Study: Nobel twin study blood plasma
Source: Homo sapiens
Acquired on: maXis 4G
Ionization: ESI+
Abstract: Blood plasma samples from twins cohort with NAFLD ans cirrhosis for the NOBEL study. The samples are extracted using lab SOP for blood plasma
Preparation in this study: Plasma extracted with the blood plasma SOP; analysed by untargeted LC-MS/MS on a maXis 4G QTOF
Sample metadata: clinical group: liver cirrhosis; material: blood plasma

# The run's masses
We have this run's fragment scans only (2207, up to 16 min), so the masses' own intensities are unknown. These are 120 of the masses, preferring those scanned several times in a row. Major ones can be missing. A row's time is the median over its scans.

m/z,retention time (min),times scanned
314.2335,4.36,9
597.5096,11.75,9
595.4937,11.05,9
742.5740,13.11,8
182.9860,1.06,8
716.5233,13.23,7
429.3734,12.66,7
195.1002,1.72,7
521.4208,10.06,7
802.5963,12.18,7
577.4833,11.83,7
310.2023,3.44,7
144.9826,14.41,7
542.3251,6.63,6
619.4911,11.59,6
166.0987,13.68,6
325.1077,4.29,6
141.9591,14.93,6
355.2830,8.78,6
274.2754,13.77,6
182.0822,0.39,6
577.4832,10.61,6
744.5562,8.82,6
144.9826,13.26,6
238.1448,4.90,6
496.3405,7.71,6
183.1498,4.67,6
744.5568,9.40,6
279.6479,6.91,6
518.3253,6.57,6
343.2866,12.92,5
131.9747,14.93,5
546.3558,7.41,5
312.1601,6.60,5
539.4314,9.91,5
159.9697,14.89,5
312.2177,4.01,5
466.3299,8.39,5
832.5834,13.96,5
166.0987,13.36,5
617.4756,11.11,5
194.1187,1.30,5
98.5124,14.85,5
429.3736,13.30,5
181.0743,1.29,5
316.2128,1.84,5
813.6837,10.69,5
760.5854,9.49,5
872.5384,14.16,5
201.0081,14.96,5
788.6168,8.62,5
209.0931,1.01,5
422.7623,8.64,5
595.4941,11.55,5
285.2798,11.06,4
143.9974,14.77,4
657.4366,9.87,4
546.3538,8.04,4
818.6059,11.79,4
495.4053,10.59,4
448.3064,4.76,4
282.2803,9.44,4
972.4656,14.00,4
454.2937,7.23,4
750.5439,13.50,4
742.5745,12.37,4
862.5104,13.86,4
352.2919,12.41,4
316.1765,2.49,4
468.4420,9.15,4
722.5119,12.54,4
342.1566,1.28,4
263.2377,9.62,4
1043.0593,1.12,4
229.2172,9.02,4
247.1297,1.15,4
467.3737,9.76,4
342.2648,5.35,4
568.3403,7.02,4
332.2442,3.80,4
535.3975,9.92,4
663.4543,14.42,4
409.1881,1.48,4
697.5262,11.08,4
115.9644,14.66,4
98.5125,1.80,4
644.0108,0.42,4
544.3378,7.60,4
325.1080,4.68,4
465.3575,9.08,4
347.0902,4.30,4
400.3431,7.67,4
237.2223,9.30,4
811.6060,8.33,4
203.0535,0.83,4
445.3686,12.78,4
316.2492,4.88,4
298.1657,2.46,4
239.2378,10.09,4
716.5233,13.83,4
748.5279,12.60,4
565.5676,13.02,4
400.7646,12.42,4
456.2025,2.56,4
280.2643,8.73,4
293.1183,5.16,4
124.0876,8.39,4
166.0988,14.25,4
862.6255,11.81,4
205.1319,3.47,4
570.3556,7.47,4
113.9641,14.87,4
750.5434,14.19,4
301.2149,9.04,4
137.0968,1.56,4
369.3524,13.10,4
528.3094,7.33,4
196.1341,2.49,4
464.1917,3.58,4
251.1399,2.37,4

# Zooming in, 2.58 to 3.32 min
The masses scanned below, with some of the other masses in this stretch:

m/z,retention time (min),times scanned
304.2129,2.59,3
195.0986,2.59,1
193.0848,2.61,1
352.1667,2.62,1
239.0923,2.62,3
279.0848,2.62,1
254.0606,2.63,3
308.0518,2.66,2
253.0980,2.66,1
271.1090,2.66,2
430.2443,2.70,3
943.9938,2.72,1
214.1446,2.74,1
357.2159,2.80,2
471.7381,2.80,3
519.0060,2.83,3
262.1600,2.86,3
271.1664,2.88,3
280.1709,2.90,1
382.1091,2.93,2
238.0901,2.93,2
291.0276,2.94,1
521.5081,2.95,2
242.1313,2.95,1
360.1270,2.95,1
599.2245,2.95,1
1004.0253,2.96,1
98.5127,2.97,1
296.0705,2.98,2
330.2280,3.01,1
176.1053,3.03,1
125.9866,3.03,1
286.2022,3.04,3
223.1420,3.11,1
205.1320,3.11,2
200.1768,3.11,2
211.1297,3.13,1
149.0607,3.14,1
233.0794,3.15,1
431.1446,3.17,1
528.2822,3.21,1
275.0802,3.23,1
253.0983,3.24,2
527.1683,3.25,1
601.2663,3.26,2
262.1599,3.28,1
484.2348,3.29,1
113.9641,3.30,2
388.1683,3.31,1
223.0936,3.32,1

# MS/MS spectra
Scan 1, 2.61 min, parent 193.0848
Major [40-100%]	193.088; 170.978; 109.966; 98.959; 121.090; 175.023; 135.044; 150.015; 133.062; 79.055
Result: Best ion formula, uncertain: C11H13O3+. This scan alone may not settle the call. Some main peaks are unassigned, so the spectrum may be mixed.

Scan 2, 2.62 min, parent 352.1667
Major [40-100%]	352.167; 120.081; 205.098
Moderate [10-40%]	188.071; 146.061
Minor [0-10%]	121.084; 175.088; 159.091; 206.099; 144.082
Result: [M+H]+, C20H21N3O3, NC(Cc1ccccc1)C(=O)NC(Cc1c[nH]c2ccccc12)C(=O)O, H-phe-trp-oh [level 2].
Fragment ions:
  120.081 = C8H10N+ phenylalanine immonium
  146.061 = C9H8NO+
  159.091 = C10H11N2+ tryptophan immonium
  175.088 = C10H11N2O+
  188.071 = C11H10NO2+ from *C(Cc1c[nH]c2ccccc12)C(=O)O
  205.098 = C11H13N2O2+ from *NC(Cc1c[nH]c2ccccc12)C(=O)O
  352.167 = precursor

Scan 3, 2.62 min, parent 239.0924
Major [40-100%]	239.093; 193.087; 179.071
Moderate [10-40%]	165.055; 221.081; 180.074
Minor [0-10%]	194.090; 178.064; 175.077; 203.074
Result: Ion C12H15O5+, likely [M+H]+ of C12H14O5; structure open.
Ranked candidates for C12H14O5 [M+H]+:
  3-carboxy-4-methyl-5-propylene-2-furanpropanoic acid, CC=Cc1oc(CCC(=O)O)c(C(=O)O)c1C: 22%
  3,4-dimethyl-5-carboxyethyl-2-furanacrylic acid, Cc1c(C=CC(=O)O)oc(CCC(=O)O)c1C: 5%
  other: 73%
Fragment ions:
  165.055 = C9H9O3+
  175.077 = C11H11O2+
  179.071 = C10H11O3+
  193.087 = C11H13O3+
  221.081 = C12H13O4+
  239.093 = precursor

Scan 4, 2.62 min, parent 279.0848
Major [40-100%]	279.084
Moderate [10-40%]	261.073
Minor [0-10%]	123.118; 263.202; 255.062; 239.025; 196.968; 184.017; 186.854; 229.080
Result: Best ion formula, uncertain: C12H16NaO6+.

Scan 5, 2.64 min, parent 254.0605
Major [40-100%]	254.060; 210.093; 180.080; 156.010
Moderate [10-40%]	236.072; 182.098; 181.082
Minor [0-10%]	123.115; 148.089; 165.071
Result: Ion C10H12N3O3S+, likely [M+H]+ of C10H11N3O3S; structure open.

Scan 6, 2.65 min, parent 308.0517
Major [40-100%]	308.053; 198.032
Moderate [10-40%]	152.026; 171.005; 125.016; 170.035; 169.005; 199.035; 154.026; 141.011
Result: Likely Clopidogrel carboxylic acid, O=C(O)C(c1ccccc1Cl)N1CCc2sccc2C1 or a close isomer (C15H14ClNO2S, [M+H]+). Likely class: Carboxylic acids and derivatives.
Ranked candidates for C15H14ClNO2S [M+H]+:
  Clopidogrel carboxylic acid, O=C(O)C(c1ccccc1Cl)N1CCc2sccc2C1: 45%
  O=C(O)C(c1ccc(Cl)cc1)N1CCc2sccc2C1 (in silico): 4%
  other: 51%
Fragment ions:
  125.016 = C7H6Cl+
  141.011 = C7H6ClO+
  152.026 = C8H7ClN+
  169.005 = C8H6ClO2+
  198.032 = C9H9ClNO2+
  308.053 = precursor

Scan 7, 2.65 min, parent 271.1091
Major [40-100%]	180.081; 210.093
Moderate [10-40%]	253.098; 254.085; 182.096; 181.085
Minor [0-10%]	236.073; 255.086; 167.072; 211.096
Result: [M+H]+ of 10,11-Dihydro-10,11-dihydroxycarbamazepine (C15H14N2O3); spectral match. NC(=O)N1c2ccccc2C(O)C(O)c2ccccc21.
Fragment ions:
  167.072 = C9H11O3+
  180.081 = C13H10N+
  182.096 = C13H12N+
  210.093 = C14H12NO+
  236.073 = C15H10NO2+
  253.098 = C15H13N2O2+

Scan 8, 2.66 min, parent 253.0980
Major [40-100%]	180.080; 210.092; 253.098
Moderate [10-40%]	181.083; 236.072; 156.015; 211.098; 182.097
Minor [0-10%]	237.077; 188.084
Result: Appears at about the same time as scan 7, and the two masses fit one molecule, C15H14N2O3, as [M+H]+ there and [M+H-H2O]+ here. From this scan alone: [M+H]+ of C15H12N2O2; best candidate, uncertain: Oxcarbazepine, NC(=O)N1c2ccccc2CC(=O)c2ccccc21.
Ranked candidates for C15H12N2O2 [M+H]+:
  Oxcarbazepine, NC(=O)N1c2ccccc2CC(=O)c2ccccc21: 56%
  Carbamazepine-10,11-epoxide, NC(=O)N1c2ccccc2C2OC2c2ccccc21: 19%
  other: 25%
Fragment ions:
  180.080 = C13H10N+
  182.097 = C13H12N+
  210.092 = C14H12NO+
  236.072 = C15H10NO2+
  253.098 = precursor

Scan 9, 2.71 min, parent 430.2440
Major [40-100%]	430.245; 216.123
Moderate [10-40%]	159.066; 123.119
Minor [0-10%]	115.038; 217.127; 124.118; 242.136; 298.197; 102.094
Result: [M+H]+ of C21H35NO8, probably COC(=O)CCC(=O)OCCN1C(C)(C)CC(OC(=O)CCC(=O)OC)CC1(C)C. This scan alone may not settle the call.
Ranked candidates for C21H35NO8 [M+H]+:
  COC(=O)CCC(=O)OCCN1C(C)(C)CC(OC(=O)CCC(=O)OC)CC1(C)C: 73%
  other: 27%
Fragment ions:
  159.066 = C7H11O4+ from *CCOC(=O)CCC(=O)OC
  216.123 = C10H18NO4+
  430.245 = precursor

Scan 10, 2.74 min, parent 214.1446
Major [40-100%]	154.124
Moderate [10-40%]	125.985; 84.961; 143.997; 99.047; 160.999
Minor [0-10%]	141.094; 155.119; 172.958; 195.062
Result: Best ion formula, uncertain: C11H20NO3+.
Fragment ions:
  154.124 = C9H16NO+

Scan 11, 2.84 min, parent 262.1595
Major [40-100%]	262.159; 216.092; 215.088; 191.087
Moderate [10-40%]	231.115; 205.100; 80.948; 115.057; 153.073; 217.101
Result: The ion is C19H20N+. This scan alone may not settle the call.

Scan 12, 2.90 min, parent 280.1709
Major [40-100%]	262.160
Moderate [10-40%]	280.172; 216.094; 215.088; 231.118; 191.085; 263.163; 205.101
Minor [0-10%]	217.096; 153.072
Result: E-10-Hydroxynortriptyline, CNCCC=C1c2ccccc2CC(O)c2ccccc21 or a close isomer (C19H21NO, [M+H]+). Likely class: Dibenzocycloheptenes.
Ranked candidates for C19H21NO [M+H]+:
  E-10-Hydroxynortriptyline, CNCCC=C1c2ccccc2CC(O)c2ccccc21: 45%
  other: 55%
Fragment ions:
  191.085 = C15H11+
  205.101 = C16H13+
  231.118 = C18H15+
  262.160 = C19H20N+
  280.172 = precursor

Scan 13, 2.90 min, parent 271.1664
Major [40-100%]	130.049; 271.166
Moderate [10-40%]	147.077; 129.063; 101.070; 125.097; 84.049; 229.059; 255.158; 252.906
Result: Ion C13H23N2O4+, likely [M+H]+ of C13H22N2O4; structure open.

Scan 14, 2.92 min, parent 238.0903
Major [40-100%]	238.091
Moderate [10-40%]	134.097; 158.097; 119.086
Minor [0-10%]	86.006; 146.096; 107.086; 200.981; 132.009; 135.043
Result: Ion C12H16NO2S+, likely [M+H]+ of C12H15NO2S; structure open. This scan alone may not settle the call.
Ranked candidates for C12H15NO2S [M+H]+:
  2-(3,5-dimethylphenyl)-1,3-thiazolidine-4-carboxylic acid, Cc1cc(C)cc(C2NC(C(=O)O)CS2)c1: 28%
  2-(3,4-dimethylphenyl)-1,3-thiazolidine-4-carboxylic acid, Cc1ccc(C2NC(C(=O)O)CS2)cc1C: 24%
  2-(2,5-dimethylphenyl)-1,3-thiazolidine-4-carboxylic acid, Cc1ccc(C)c(C2NC(C(=O)O)CS2)c1: 3%
  other: 45%
Fragment ions:
  86.006 = C3H4NS+
  107.086 = C8H11+
  119.086 = C9H11+
  134.097 = C9H12N+
  135.043 = C8H7O2+
  146.096 = C10H12N+
  158.097 = C11H12N+
  238.091 = precursor

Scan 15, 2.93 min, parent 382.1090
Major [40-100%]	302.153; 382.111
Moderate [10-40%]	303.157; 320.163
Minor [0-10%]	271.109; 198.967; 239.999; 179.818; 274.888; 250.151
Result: Best ion formula, uncertain: C19H21NNaO4S+. Another ion of the same compound would help confirm this.
Fragment ions:
  271.109 = C18H16NaO+
  302.153 = C19H21NNaO+
  382.111 = precursor

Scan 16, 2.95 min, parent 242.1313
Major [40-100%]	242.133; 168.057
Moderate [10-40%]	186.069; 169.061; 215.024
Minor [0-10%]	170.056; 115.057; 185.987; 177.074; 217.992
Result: [M+H]+ of C13H20ClNO; best candidate, uncertain: threo-Dihydrobupropion, CC(NC(C)(C)C)C(O)c1cccc(Cl)c1.
Ranked candidates for C13H20ClNO [M+H]+:
  threo-Dihydrobupropion, CC(NC(C)(C)C)C(O)c1cccc(Cl)c1: 56%
  CC(NC(C)(C)C)C(O)c1ccccc1Cl (in silico): 3%
  other: 41%
Fragment ions:
  168.057 = C9H11ClN+
  186.069 = C9H13ClNO+
  242.133 = precursor

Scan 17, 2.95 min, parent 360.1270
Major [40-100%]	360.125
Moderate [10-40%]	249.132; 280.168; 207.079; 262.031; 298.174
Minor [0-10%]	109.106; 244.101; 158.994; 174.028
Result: Best ion formula, uncertain: C19H22NO4S+. This scan alone may not settle the call.

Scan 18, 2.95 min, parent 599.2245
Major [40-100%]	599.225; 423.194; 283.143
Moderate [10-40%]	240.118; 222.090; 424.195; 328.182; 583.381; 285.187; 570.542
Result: Best ion formula, uncertain: C30H35N2O11+.
Fragment ions:
  222.090 = C15H12NO+
  285.187 = C19H25O2+
  423.194 = C24H27N2O5+
  599.225 = precursor

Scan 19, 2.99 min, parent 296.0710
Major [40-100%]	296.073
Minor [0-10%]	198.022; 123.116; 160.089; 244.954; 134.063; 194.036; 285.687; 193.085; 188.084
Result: [M+H]+ of C12H13N3O4S; best candidate, uncertain: Acetyl-sulfamethoxazole, CC(=O)Nc1ccc(S(=O)(=O)Nc2cc(C)on2)cc1.

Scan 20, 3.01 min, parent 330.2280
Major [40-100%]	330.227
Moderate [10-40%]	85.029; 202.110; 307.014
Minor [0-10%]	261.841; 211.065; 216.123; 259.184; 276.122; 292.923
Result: Best ion formula, uncertain: C17H32NO5+.

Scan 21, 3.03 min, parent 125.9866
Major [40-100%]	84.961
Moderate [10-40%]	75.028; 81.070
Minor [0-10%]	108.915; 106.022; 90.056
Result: Best ion formula, uncertain: C3H6Cl2N+. This scan alone may not settle the call.
Fragment ions:
  84.961 = CH3Cl2+

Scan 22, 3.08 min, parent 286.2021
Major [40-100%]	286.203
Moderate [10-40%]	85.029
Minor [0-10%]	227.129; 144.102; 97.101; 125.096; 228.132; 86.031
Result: The ion is C15H28NO4+. Likely class: Fatty Acyls.
Fragment ions:
  85.029 = C4H5O2+
  97.101 = C7H13+
  125.096 = C8H13O+
  144.102 = C7H14NO2+
  227.129 = C12H19O4+
  286.203 = precursor

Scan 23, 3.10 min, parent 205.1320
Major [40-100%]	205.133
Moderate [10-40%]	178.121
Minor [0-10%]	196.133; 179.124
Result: The ion is C10H18N2NaO+.
Fragment ions:
  178.121 = C9H17NNaO+
  205.133 = precursor

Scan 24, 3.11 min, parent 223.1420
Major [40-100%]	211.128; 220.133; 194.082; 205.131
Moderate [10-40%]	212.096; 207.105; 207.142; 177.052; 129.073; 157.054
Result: Best ion formula, uncertain: C10H20N2NaO2+. Another ion of the same compound would help confirm this. Some main peaks are unassigned, so the spectrum may be mixed.

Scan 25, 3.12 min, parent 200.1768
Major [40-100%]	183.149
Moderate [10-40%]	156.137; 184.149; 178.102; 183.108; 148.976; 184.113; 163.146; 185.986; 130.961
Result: The ion is C10H22N3O+. This scan alone may not settle the call.
Ranked candidates for C10H18N2O [M+NH4]+:
  N-(1-cyano-2-methylpropyl)-2,2-dimethylpropanamide, CC(C)C(C#N)NC(=O)C(C)(C)C: 14%
  N-(2-cyanobutan-2-yl)-2,2-dimethylpropanamide, CCC(C)(C#N)NC(=O)C(C)(C)C: 9%
  N-(1-cyanobutyl)-2,2-dimethylpropanamide, CCCC(C#N)NC(=O)C(C)(C)C: 6%
  N-(1-cyano-2-methylpropyl)-3-methylbutanamide, CC(C)CC(=O)NC(C#N)C(C)C: 5%
  other: 66%
Fragment ions:
  156.137 = C9H18NO+
  183.149 = C10H19N2O+

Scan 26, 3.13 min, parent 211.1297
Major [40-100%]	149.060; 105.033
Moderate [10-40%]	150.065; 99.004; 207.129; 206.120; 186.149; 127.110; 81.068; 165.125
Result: Neutral losses: CH2O2 to 165.125. No confident formula. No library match.

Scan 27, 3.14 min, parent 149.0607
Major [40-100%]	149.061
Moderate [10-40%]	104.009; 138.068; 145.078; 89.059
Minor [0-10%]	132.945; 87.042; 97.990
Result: Best ion formula, uncertain: C9H9O2+. This scan alone may not settle the call.

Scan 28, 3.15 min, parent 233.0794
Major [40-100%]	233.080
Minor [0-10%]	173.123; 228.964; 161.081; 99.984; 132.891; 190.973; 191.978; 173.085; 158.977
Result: Best ion formula, uncertain: C11H14NaO4+. Another ion of the same compound would help confirm this.

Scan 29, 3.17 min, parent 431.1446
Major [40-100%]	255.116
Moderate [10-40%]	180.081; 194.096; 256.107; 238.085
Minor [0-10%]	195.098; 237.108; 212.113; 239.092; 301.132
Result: Tentatively NC(=O)N1c2ccccc2CC(OC2OC(C(=O)O)C(O)C(O)C2O)c2ccccc21 or a related isomer (C21H22N2O8, [M+H]+). This scan alone may not settle the call.
Fragment ions:
  180.081 = C13H10N+
  194.096 = C14H12N+
  239.092 = C12H15O5+
  255.116 = C15H15N2O2+

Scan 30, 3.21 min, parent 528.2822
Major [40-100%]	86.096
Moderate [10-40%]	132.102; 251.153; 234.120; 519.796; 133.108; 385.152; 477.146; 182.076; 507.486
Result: Small ions: 86.096 C5H12N+. Commonly read as 86.096 (leucine or isoleucine immonium), though other structures fit. No confident formula. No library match.

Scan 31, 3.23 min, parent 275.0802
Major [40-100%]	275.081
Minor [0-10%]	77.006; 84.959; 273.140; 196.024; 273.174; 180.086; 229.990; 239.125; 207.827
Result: The ion is C15H12N2NaO2+. Another ion of the same compound would help confirm this.

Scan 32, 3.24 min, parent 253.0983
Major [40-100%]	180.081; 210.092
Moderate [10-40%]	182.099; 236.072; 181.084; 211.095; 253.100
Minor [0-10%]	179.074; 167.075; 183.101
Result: Neutral formula C15H12N2O2 ([M+H]+); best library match Carbamazepine-10,11-epoxide, SMILES NC(=O)N1c2ccccc2C2OC2c2ccccc21. The isomer 2-Hydroxycarbamazepine (NC(=O)N1c2ccccc2C=Cc2cc(O)ccc21) fits about as well.
Fragment ions:
  180.081 = C13H10N+
  210.092 = C14H12NO+
  236.072 = C15H10NO2+
  253.100 = precursor

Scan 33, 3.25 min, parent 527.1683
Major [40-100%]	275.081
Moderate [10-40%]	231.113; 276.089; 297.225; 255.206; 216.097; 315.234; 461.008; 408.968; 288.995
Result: Appears at about the same time as scan 32, and the two masses fit one molecule, C15H12N2O2, as [M+H]+ there and [2M+Na]+ here. From this scan alone: [2M+Na]+ of C15H12N2O2; best candidate, uncertain: Oxcarbazepine, NC(=O)N1c2ccccc2CC(=O)c2ccccc21. Another ion of the same compound would help confirm this.

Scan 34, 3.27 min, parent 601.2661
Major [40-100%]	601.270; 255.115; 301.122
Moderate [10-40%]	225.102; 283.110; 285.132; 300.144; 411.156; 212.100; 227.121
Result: Best ion formula, uncertain: C33H37N4O7+. This scan alone may not settle the call.
Fragment ions:
  225.102 = C14H13N2O+
  255.115 = C15H15N2O2+
  283.110 = C16H15N2O3+
  411.156 = C22H23N2O6+
  601.270 = precursor

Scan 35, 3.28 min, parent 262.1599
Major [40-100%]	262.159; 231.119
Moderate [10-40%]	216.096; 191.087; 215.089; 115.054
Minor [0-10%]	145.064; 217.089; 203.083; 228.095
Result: The ion is C19H20N+.
Fragment ions:
  115.054 = C9H7+
  191.087 = C15H11+
  231.119 = C18H15+
  262.159 = precursor

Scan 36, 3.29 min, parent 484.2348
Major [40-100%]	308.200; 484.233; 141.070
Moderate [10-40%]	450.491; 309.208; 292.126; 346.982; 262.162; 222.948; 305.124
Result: Best ion formula, uncertain: C27H34NO7+.

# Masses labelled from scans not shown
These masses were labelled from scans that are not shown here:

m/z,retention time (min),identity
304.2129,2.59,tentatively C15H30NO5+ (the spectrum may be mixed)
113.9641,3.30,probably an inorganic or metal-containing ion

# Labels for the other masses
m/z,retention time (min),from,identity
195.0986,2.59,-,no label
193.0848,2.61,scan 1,tentatively C11H13O3+ (the spectrum may be mixed)
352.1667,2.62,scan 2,"putatively H-phe-trp-oh, C20H21N3O3 [M+H]+"
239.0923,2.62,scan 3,probably C12H14O5 [M+H]+
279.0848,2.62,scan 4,tentatively C12H16NaO6+
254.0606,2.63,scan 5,probably C10H11N3O3S [M+H]+
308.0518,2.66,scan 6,"likely Clopidogrel carboxylic acid or an isomer, C15H14ClNO2S [M+H]+"
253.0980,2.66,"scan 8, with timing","tentatively Oxcarbazepine, C15H12N2O2 [M+H]+, though it may just be [M+H-H2O]+ of the molecule that gives 271.1090 (putatively 10,11-Dihydro-10,11-dihydroxycarbamazepine)"
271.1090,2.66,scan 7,"putatively 10,11-Dihydro-10,11-dihydroxycarbamazepine, C15H14N2O3 [M+H]+"
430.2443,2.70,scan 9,"likely COC(=O)CCC(=O)OCCN1C(C)(C)CC(OC(=O)CCC(=O)OC)CC1(C)C, C21H35NO8 [M+H]+, usually a lab contaminant"
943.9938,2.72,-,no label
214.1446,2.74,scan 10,tentatively C11H20NO3+
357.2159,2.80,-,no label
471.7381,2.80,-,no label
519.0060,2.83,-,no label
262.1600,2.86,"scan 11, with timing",probably [M+H-H2O]+ of the molecule that gives 280.1709 (E-10-Hydroxynortriptyline or an isomer)
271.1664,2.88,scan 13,probably C13H22N2O4 [M+H]+
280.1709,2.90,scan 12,"E-10-Hydroxynortriptyline or an isomer, C19H21NO [M+H]+"
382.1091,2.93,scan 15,tentatively C19H21NNaO4S+
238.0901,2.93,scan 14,probably C12H15NO2S [M+H]+
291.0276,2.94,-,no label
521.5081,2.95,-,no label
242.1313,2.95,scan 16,"tentatively threo-Dihydrobupropion, C13H20ClNO [M+H]+"
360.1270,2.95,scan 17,tentatively C19H22NO4S+
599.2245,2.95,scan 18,tentatively C30H35N2O11+
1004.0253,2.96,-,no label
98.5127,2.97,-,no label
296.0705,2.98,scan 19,"tentatively Acetyl-sulfamethoxazole, C12H13N3O4S [M+H]+"
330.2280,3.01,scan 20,tentatively C17H32NO5+
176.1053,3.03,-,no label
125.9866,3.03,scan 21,tentatively C3H6Cl2N+
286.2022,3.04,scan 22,C15H28NO4+
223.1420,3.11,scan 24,tentatively C10H20N2NaO2+ (the spectrum may be mixed)
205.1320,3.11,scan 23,C10H18N2NaO+
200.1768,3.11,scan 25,probably C10H22N3O+
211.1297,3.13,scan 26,no label
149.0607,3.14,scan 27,tentatively C9H9O2+
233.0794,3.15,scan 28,tentatively C11H14NaO4+
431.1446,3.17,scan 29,"tentatively NC(=O)N1c2ccccc2CC(OC2OC(C(=O)O)C(O)C(O)C2O)c2ccccc21 or an isomer, C21H22N2O8 [M+H]+"
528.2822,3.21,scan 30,no label
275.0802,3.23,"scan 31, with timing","probably [M+Na]+ of the molecule that gives 253.0983 (putatively Carbamazepine-10,11-epoxide or an isomer)"
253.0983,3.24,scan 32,"putatively Carbamazepine-10,11-epoxide or an isomer, C15H12N2O2 [M+H]+"
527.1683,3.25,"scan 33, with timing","tentatively Oxcarbazepine, C15H12N2O2 [2M+Na]+, though it may just be [2M+Na]+ of the molecule that gives 253.0983 (putatively Carbamazepine-10,11-epoxide or an isomer)"
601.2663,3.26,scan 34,tentatively C33H37N4O7+
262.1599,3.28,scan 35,C19H20N+
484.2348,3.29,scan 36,tentatively C27H34NO7+
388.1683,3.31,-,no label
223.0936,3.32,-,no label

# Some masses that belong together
- At 2.90 min, 2 masses probably come from one molecule, E-10-Hydroxynortriptyline or an isomer (C19H21NO): 280.1709 [M+H]+ and 262.1600 [M+H-H2O]+.
- At 3.24 min, 2 masses probably come from one molecule, putatively Carbamazepine-10,11-epoxide or an isomer (C15H12N2O2): 253.0983 [M+H]+ and 275.0802 [M+Na]+.